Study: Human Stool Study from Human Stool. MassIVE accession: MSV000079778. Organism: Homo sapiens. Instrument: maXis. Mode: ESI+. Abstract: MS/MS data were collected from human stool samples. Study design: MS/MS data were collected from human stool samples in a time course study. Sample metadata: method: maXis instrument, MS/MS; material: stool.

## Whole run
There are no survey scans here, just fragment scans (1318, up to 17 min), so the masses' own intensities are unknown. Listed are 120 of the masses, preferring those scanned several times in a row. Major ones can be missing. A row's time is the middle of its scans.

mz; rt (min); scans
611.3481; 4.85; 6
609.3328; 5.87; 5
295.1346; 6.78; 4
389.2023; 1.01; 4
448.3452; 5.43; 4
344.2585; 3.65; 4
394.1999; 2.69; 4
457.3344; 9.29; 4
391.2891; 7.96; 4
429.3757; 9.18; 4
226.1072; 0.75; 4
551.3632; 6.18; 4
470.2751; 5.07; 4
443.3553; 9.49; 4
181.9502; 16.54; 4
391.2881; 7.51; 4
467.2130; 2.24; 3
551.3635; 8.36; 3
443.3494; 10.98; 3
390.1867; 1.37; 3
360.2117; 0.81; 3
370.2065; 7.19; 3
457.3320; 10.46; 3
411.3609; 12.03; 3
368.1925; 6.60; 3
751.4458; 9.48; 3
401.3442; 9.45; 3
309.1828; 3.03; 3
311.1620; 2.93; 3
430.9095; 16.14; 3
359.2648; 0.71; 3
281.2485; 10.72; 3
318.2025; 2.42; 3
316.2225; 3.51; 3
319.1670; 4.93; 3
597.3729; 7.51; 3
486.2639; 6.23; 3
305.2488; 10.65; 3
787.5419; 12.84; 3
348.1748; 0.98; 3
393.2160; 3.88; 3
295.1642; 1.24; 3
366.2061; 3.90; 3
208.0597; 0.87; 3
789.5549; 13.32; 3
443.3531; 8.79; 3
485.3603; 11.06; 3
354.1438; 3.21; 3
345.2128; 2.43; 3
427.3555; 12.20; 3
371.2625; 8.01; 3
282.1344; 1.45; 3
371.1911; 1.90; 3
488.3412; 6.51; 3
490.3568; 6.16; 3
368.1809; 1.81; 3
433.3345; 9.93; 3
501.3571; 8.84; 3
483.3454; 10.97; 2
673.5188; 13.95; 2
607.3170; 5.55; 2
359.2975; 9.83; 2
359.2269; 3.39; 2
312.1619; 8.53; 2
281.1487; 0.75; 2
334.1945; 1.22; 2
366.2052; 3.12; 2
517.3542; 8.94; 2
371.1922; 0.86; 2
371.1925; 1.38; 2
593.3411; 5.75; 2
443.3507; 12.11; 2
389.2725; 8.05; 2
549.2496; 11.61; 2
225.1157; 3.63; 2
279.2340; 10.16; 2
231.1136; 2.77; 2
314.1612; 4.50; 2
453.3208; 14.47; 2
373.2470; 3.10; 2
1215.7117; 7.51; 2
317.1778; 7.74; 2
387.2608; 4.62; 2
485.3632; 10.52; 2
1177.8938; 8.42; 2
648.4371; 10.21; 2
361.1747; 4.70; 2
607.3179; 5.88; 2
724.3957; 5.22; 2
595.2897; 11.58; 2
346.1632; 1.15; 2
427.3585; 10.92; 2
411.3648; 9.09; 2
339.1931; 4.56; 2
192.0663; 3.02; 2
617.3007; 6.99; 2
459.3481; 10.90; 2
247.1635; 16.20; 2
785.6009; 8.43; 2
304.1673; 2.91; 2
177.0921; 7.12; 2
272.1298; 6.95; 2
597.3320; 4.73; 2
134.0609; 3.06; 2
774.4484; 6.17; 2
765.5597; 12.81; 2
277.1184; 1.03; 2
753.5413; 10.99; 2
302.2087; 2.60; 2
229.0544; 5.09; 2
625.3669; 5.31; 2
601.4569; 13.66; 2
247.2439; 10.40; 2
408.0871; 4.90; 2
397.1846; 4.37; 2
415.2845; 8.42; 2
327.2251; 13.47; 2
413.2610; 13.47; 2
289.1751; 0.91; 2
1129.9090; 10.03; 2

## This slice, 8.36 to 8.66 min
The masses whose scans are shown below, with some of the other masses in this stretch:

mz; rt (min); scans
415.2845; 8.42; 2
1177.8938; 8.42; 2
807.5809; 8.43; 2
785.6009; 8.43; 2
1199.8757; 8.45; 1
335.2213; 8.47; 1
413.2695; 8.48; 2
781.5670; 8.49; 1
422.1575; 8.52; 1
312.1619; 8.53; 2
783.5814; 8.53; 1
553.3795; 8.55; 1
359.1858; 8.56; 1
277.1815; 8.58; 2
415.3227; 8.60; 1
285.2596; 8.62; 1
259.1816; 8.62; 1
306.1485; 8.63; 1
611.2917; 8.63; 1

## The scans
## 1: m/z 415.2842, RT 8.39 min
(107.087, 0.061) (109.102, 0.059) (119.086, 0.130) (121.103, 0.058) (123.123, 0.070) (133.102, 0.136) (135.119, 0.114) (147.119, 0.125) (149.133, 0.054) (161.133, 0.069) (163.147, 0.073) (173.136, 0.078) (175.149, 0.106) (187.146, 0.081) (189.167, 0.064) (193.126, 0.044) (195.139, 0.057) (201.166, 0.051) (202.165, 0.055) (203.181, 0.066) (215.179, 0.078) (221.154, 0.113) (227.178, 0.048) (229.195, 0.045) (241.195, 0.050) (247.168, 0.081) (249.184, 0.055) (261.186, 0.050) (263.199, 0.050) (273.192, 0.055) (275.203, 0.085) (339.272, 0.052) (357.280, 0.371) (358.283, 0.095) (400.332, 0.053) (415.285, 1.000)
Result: Tentative: Deoxycholic acid (C24H40O4, [M+Na]+), CC(CCC(=O)O)C1CCC2C3CCC4CC(O)CCC4(C)C3CC(O)C12C, or a close isomer. The spectrum does not separate it from ChenoDeoxyCholic acid (CC(CCC(=O)O)C1CCC2C3C(O)CC4CC(O)CCC4(C)C3CCC12C). (Steroids and steroid derivatives).
Assigned peaks:
  109.102 C8H13+
  119.086 C9H11+
  133.102 C10H13+
  149.133 C11H17+
  161.133 C12H17+
  175.149 C13H19+
  195.139 C12H19O2+
  201.166 C15H21+
  203.181 C15H23+
  221.154 C14H21O2+
  247.168 C14H24NaO2+
  249.184 C14H26NaO2+
  261.186 C17H25O2+
  263.199 C15H28NaO2+
  275.203 C18H27O2+
  357.280 C24H37O2+
  415.285 C24H40NaO4+ (precursor)

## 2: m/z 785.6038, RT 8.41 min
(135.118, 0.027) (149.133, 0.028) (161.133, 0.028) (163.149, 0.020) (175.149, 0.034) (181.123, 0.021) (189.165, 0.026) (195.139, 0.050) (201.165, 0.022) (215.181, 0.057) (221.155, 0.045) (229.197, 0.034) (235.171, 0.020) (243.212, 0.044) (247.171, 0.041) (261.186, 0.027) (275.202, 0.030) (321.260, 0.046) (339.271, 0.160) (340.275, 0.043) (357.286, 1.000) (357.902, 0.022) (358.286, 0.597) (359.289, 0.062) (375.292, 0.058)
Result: Appears at about the same time as scan 1, and the two masses fit one molecule, C24H40O4, as [M+Na]+ there and [2M+H]+ here. That would make the ion C48H81O8+.

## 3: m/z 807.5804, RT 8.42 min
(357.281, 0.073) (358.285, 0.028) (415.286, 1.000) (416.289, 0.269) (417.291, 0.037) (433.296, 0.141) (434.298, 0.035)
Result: Appears at about the same time as scan 1, and together they fit one molecule, C24H40O4, as [M+Na]+ there and [2M+Na]+ here. The ion is then C48H80NaO8+.
Assigned peaks:
  357.281 C24H37O2+

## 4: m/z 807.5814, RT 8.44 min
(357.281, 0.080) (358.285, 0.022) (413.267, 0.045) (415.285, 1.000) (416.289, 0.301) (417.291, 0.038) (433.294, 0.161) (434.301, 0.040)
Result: Elutes with scan 1, and the two masses fit one molecule, C24H40O4, as [M+Na]+ there and [2M+Na]+ here. So this ion is probably C48H80NaO8+.
Assigned peaks:
  357.281 C24H37O2+
  413.267 C24H38NaO4+

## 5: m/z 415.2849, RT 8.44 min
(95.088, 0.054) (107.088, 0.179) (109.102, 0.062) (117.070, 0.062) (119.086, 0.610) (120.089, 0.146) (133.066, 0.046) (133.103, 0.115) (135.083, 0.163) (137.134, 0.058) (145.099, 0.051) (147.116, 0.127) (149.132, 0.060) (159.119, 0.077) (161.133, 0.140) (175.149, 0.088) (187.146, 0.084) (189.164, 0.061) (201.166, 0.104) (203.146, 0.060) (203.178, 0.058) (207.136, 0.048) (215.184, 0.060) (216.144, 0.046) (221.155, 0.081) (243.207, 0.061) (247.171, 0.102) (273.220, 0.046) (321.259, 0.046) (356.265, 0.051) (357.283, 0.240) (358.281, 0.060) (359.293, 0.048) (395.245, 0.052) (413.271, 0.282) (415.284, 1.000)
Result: Formula C24H40O4, ion [M+Na]+. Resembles ChenoDeoxyCholic acid (C(=O)(O)CCC(C)C1CCC2C3C(O)CC4CC(O)CCC4(C)C3CCC12C) but not peak for peak; possibly an isomer.
Assigned peaks:
  109.102 C8H13+
  117.070 C9H9+
  119.086 C9H11+
  133.103 C10H13+
  149.132 C11H17+
  159.119 C12H15+
  161.133 C12H17+
  175.149 C13H19+
  189.164 C14H21+
  201.166 C15H21+
  207.136 C11H20NaO2+
  221.155 C14H21O2+
  247.171 C16H23O2+
  321.259 C24H33+
  357.283 C24H37O2+
  415.284 C24H40NaO4+ (precursor)

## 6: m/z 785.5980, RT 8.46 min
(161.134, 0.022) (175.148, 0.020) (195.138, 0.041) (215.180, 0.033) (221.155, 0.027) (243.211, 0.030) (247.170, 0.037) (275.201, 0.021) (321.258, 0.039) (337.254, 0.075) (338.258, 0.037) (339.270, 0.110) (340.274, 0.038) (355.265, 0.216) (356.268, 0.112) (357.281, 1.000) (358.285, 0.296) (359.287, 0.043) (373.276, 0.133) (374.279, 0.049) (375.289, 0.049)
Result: Comes out with scan 1, and the two masses fit one molecule, C24H40O4, as [M+Na]+ there and [2M+H]+ here. So this ion is probably C48H81O8+.
Assigned peaks:
  195.138 C12H19O2+
  337.254 C24H33O+
  339.270 C24H35O+
  355.265 C24H35O2+
  357.281 C24H37O2+
  373.276 C24H37O3+
  375.289 C24H39O3+

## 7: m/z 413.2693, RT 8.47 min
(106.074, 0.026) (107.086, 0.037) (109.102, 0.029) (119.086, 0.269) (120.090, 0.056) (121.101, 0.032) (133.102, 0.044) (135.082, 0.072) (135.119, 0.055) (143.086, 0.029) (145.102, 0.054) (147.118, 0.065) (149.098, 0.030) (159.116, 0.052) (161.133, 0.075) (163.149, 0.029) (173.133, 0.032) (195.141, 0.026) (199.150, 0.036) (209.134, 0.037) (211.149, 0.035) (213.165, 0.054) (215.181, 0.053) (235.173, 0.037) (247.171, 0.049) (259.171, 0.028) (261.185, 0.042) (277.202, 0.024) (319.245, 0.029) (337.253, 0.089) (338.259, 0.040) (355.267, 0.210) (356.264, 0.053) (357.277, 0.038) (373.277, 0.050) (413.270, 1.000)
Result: Likely formula C24H38O4 ([M+Na]+, ion C24H38NaO4+). (p = 0.94). Likely class: Steroids and steroid derivatives.
Candidates for C24H38O4 [M+Na]+, with the chance of each:
  12-Ketolithocholic acid, CC(CCC(=O)O)C1CCC2C3CCC4CC(O)CCC4(C)C3CC(=O)C12C: 16%
  7alpha-hydroxy-3-oxo-5beta-cholan-24-oate, CC(CCC(=O)O)C1CCC2C3C(O)CC4CC(=O)CCC4(C)C3CCC12C: 8%
  7alpha,12alpha-Dihydroxy-5beta-chol-2-en-24-oic Acid, CC(CCC(=O)O)C1CCC2C3C(O)CC4CC=CCC4(C)C3CC(O)C12C: 5%
  something else: 71%
Assigned peaks:
  107.086 C8H11+
  109.102 C8H13+
  119.086 C9H11+
  121.101 C9H13+
  133.102 C10H13+
  135.082 C9H11O+
  143.086 C11H11+
  145.102 C11H13+
  147.118 C11H15+
  149.098 C10H13O+
  161.133 C12H17+
  163.149 C12H19+
  173.133 C13H17+
  199.150 C15H19+
  209.134 C16H17+
  211.149 C16H19+
  213.165 C16H21+
  215.181 C16H23+
  247.171 C16H23O2+
  259.171 C17H23O2+
  319.245 C24H31+
  357.277 C22H38NaO2+
  373.277 C24H37O3+
  413.270 C24H38NaO4+ (precursor)

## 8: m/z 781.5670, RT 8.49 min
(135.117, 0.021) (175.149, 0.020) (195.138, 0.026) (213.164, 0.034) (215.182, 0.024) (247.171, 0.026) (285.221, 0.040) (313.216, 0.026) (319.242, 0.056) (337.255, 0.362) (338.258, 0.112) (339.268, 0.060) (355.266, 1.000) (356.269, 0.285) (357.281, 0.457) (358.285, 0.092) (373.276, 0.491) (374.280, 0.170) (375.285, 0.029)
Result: Ion formula C48H77O8+; adduct and structure open. (p = 1.00). Likely class: Steroids and steroid derivatives.
Assigned peaks:
  285.221 C20H29O+
  319.242 C24H31+
  337.255 C24H33O+
  339.268 C24H35O+
  355.266 C24H35O2+
  357.281 C24H37O2+
  373.276 C24H37O3+

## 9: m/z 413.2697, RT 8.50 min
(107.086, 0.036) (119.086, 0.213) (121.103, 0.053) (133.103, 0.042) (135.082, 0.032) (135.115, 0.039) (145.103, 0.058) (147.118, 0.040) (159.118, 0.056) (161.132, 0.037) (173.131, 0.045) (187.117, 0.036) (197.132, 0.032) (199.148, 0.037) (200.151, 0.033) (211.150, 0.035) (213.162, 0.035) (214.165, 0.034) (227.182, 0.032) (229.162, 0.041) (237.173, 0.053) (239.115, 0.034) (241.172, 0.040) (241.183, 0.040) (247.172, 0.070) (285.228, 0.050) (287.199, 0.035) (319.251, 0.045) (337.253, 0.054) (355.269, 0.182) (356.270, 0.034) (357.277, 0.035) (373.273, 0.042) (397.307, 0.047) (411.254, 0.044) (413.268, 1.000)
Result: Likely formula C24H38O4 ([M+Na]+, ion C24H38NaO4+). (p = 0.81). Likely class: Steroids and steroid derivatives.
Candidates for C24H38O4 [M+Na]+, with the chance of each:
  3a,7k-chenodeoxy-cholic-acid, CC(CCC(=O)O)C1CCC2C3C(=O)CC4CC(O)CCC4(C)C3CCC12C: 18%
  12-Ketolithocholic acid, CC(CCC(=O)O)C1CCC2C3CCC4CC(O)CCC4(C)C3CC(=O)C12C: 5%
  Apocholic acid, CC(CCC(=O)O)C1CCC2=C3CCC4CC(O)CCC4(C)C3CC(O)C21C: 5%
  3alpha,12beta-Dihydroxy-5beta-chol-6-en-24-oic Acid, CC(CCC(=O)O)C1CCC2C3C=CC4CC(O)CCC4(C)C3CC(O)C12C: 4%
  something else: 68%
Assigned peaks:
  107.086 C8H11+
  119.086 C9H11+
  121.103 C9H13+
  145.103 C11H13+
  147.118 C11H15+
  159.118 C12H15+
  211.150 C16H19+
  227.182 C17H23+
  247.172 C16H23O2+
  287.199 C17H28NaO2+
  357.277 C22H38NaO2+
  413.268 C24H38NaO4+ (precursor)

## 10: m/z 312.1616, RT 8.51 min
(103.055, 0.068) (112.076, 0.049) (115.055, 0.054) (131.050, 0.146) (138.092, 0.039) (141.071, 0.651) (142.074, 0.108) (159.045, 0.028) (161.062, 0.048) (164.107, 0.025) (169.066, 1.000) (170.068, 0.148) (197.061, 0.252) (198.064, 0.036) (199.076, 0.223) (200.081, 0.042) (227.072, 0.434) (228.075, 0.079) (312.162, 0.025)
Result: Ion formula C19H22NO3+; adduct and structure open. (p = 1.00).
Assigned peaks:
  103.055 C8H7+
  112.076 C6H10NO+
  115.055 C9H7+
  131.050 C9H7O+
  141.071 C11H9+
  169.066 C12H9O+
  197.061 C13H9O2+
  199.076 C13H11O2+
  227.072 C14H11O3+
  312.162 C19H22NO3+ (precursor)

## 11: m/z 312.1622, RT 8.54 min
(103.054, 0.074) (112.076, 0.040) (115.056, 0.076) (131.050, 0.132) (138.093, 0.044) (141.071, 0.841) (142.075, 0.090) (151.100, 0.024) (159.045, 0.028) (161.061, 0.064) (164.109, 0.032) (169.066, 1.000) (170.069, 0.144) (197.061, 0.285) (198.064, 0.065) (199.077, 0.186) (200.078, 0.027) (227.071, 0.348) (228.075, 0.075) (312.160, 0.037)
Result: Ion formula C19H22NO3+; adduct and structure open. (p = 1.00).
Assigned peaks:
  103.054 C8H7+
  112.076 C6H10NO+
  131.050 C9H7O+
  141.071 C11H9+
  161.061 C10H9O2+
  169.066 C12H9O+
  197.061 C13H9O2+
  199.077 C13H11O2+
  227.071 C14H11O3+
  312.160 C19H22NO3+ (precursor)

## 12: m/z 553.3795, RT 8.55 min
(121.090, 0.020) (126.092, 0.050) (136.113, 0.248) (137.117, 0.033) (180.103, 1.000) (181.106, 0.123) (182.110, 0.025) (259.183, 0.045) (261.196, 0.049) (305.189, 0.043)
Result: By mass alone: 136.113 C9H14N+, 126.092 C7H12NO+.

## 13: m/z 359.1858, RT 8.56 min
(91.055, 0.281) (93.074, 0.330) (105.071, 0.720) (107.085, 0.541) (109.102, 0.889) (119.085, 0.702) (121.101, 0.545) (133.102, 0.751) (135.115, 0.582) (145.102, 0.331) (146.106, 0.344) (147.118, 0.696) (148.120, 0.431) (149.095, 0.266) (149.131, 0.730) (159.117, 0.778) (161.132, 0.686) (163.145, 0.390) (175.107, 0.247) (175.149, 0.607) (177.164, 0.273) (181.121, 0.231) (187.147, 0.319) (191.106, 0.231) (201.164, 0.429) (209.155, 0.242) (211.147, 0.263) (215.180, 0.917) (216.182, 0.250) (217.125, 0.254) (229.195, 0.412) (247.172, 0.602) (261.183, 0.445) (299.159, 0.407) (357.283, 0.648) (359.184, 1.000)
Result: Best ion formula, uncertain: C19H28NaO5+. (p = 0.55).
Assigned peaks:
  91.055 C7H7+
  105.071 C8H9+
  107.085 C8H11+
  109.102 C8H13+
  121.101 C9H13+
  133.102 C10H13+
  145.102 C11H13+
  147.118 C11H15+
  149.095 C8H14NaO+
  159.117 C12H15+
  161.132 C12H17+
  175.149 C13H19+
  177.164 C13H21+
  181.121 C9H18NaO2+
  191.106 C12H15O2+
  201.164 C15H21+
  209.155 C13H21O2+
  215.180 C16H23+
  217.125 C14H17O2+
  229.195 C17H25+
  247.172 C16H23O2+
  261.183 C15H26NaO2+
  359.184 C19H28NaO5+ (precursor)

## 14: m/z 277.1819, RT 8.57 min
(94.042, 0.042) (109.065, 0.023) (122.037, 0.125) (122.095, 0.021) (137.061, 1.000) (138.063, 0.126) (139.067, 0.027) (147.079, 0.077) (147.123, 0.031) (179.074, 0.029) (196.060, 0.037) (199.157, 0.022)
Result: Likely formula C17H24O3 ([M+H]+, ion C17H25O3+). A better scan would help confirm this. (p = 0.75).
Candidates for C17H24O3 [M+H]+, with the chance of each:
  1-(3-hydroxy-4-methoxyphenyl)dec-3-en-5-one, CCCCCC(=O)C=CCCc1ccc(OC)c(O)c1: 6%
  1-(4-hydroxy-3-methoxyphenyl)dec-5-en-4-one, CCCCC=CC(=O)CCCc1ccc(O)c(OC)c1: 4%
  something else: 90%
Assigned peaks:
  122.037 C7H6O2+•
  137.061 C8H9O2+

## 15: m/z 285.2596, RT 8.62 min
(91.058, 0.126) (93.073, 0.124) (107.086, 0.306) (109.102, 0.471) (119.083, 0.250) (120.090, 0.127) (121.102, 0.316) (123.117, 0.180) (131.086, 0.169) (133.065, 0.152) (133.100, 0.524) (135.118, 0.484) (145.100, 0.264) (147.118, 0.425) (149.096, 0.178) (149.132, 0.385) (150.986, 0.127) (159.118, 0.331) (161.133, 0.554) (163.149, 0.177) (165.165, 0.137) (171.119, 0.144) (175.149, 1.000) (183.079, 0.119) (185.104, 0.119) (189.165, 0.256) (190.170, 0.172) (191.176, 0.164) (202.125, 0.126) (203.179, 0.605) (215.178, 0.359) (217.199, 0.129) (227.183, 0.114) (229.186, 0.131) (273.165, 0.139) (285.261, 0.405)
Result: Ion formula C21H33+; adduct and structure open. (p = 1.00).
Candidates for C21H36O2 [M+H-2H2O]+, with the chance of each:
  pregnanediol, CC(O)C1CCC2C3CCC4CC(O)CCC4(C)C3CCC12C: 48%
  something else: 52%
Assigned peaks:
  107.086 C8H11+
  109.102 C8H13+
  121.102 C9H13+
  123.117 C9H15+
  131.086 C10H11+
  135.118 C10H15+
  147.118 C11H15+
  149.132 C11H17+
  159.118 C12H15+
  161.133 C12H17+
  163.149 C12H19+
  165.165 C12H21+
  175.149 C13H19+
  189.165 C14H21+
  203.179 C15H23+
  285.261 C21H33+ (precursor)

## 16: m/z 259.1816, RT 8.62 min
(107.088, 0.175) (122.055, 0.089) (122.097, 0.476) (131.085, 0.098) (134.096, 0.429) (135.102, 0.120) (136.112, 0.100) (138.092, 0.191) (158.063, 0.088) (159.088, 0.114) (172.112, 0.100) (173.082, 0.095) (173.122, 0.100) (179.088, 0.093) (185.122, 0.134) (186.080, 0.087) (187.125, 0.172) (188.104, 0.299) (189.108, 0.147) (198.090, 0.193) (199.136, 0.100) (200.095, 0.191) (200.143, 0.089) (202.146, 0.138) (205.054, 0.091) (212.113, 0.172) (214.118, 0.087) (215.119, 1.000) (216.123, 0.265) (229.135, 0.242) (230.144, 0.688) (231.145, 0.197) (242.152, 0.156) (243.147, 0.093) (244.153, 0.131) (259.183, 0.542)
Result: Candidate ion formulas, none certain: C16H23N2O+ 0.90. Top candidate: [M+H]+ of C16H22N2O. If C16H23N2O+: fragment formulas: 229.135 C14H17N2O+, 215.119 C13H15N2O+, 200.143 C14H18N+, 187.125 C12H15N2+, 172.112 C12H14N+, 138.092 C8H12NO+, 136.112 C9H14N+, 134.096 C9H12N+, 131.085 C10H11+, 122.097 C8H12N+.

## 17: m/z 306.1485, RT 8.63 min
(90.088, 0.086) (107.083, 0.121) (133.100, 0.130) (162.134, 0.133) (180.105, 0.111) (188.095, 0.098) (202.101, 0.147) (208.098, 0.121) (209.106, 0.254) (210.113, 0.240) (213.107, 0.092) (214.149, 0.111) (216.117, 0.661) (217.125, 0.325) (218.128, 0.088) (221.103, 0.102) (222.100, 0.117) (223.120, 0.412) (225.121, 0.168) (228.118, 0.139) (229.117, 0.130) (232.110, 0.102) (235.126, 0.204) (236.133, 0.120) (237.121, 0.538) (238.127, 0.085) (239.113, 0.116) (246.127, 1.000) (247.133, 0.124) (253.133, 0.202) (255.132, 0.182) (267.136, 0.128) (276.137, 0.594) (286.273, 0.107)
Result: Neutral losses: CH2O to 276.137, C2H4O2 to 246.127.

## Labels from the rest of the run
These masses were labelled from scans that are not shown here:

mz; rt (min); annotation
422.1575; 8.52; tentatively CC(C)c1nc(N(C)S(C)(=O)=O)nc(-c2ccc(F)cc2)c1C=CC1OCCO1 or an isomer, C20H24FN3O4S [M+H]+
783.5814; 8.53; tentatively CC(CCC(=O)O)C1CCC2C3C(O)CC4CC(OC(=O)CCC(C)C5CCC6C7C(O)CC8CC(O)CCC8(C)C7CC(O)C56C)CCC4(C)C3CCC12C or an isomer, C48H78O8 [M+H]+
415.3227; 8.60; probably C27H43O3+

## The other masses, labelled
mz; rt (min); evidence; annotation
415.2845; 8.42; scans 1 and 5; tentatively Deoxycholic acid or an isomer, C24H40O4 [M+Na]+
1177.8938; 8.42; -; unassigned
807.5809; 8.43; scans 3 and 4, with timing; probably [2M+Na]+ of the molecule that gives 415.2845 (tentatively Deoxycholic acid or an isomer)
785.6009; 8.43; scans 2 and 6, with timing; probably [2M+H]+ of the molecule that gives 415.2845 (tentatively Deoxycholic acid or an isomer)
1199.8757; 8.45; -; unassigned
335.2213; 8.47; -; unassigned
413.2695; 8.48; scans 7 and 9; probably C24H38O4 [M+Na]+
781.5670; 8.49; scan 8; C48H77O8+
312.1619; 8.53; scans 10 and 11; C19H22NO3+
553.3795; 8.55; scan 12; unassigned
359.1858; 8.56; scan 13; tentatively C19H28NaO5+
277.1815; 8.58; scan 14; probably C17H24O3 [M+H]+
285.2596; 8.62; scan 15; C21H33+
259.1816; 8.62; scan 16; unassigned
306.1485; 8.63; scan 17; unassigned
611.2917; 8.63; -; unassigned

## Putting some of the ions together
- At 8.42 min, 3 masses probably come from one molecule, tentatively Deoxycholic acid or an isomer (C24H40O4): 415.2845 [M+Na]+, 785.6009 [2M+H]+ and 807.5809 [2M+Na]+.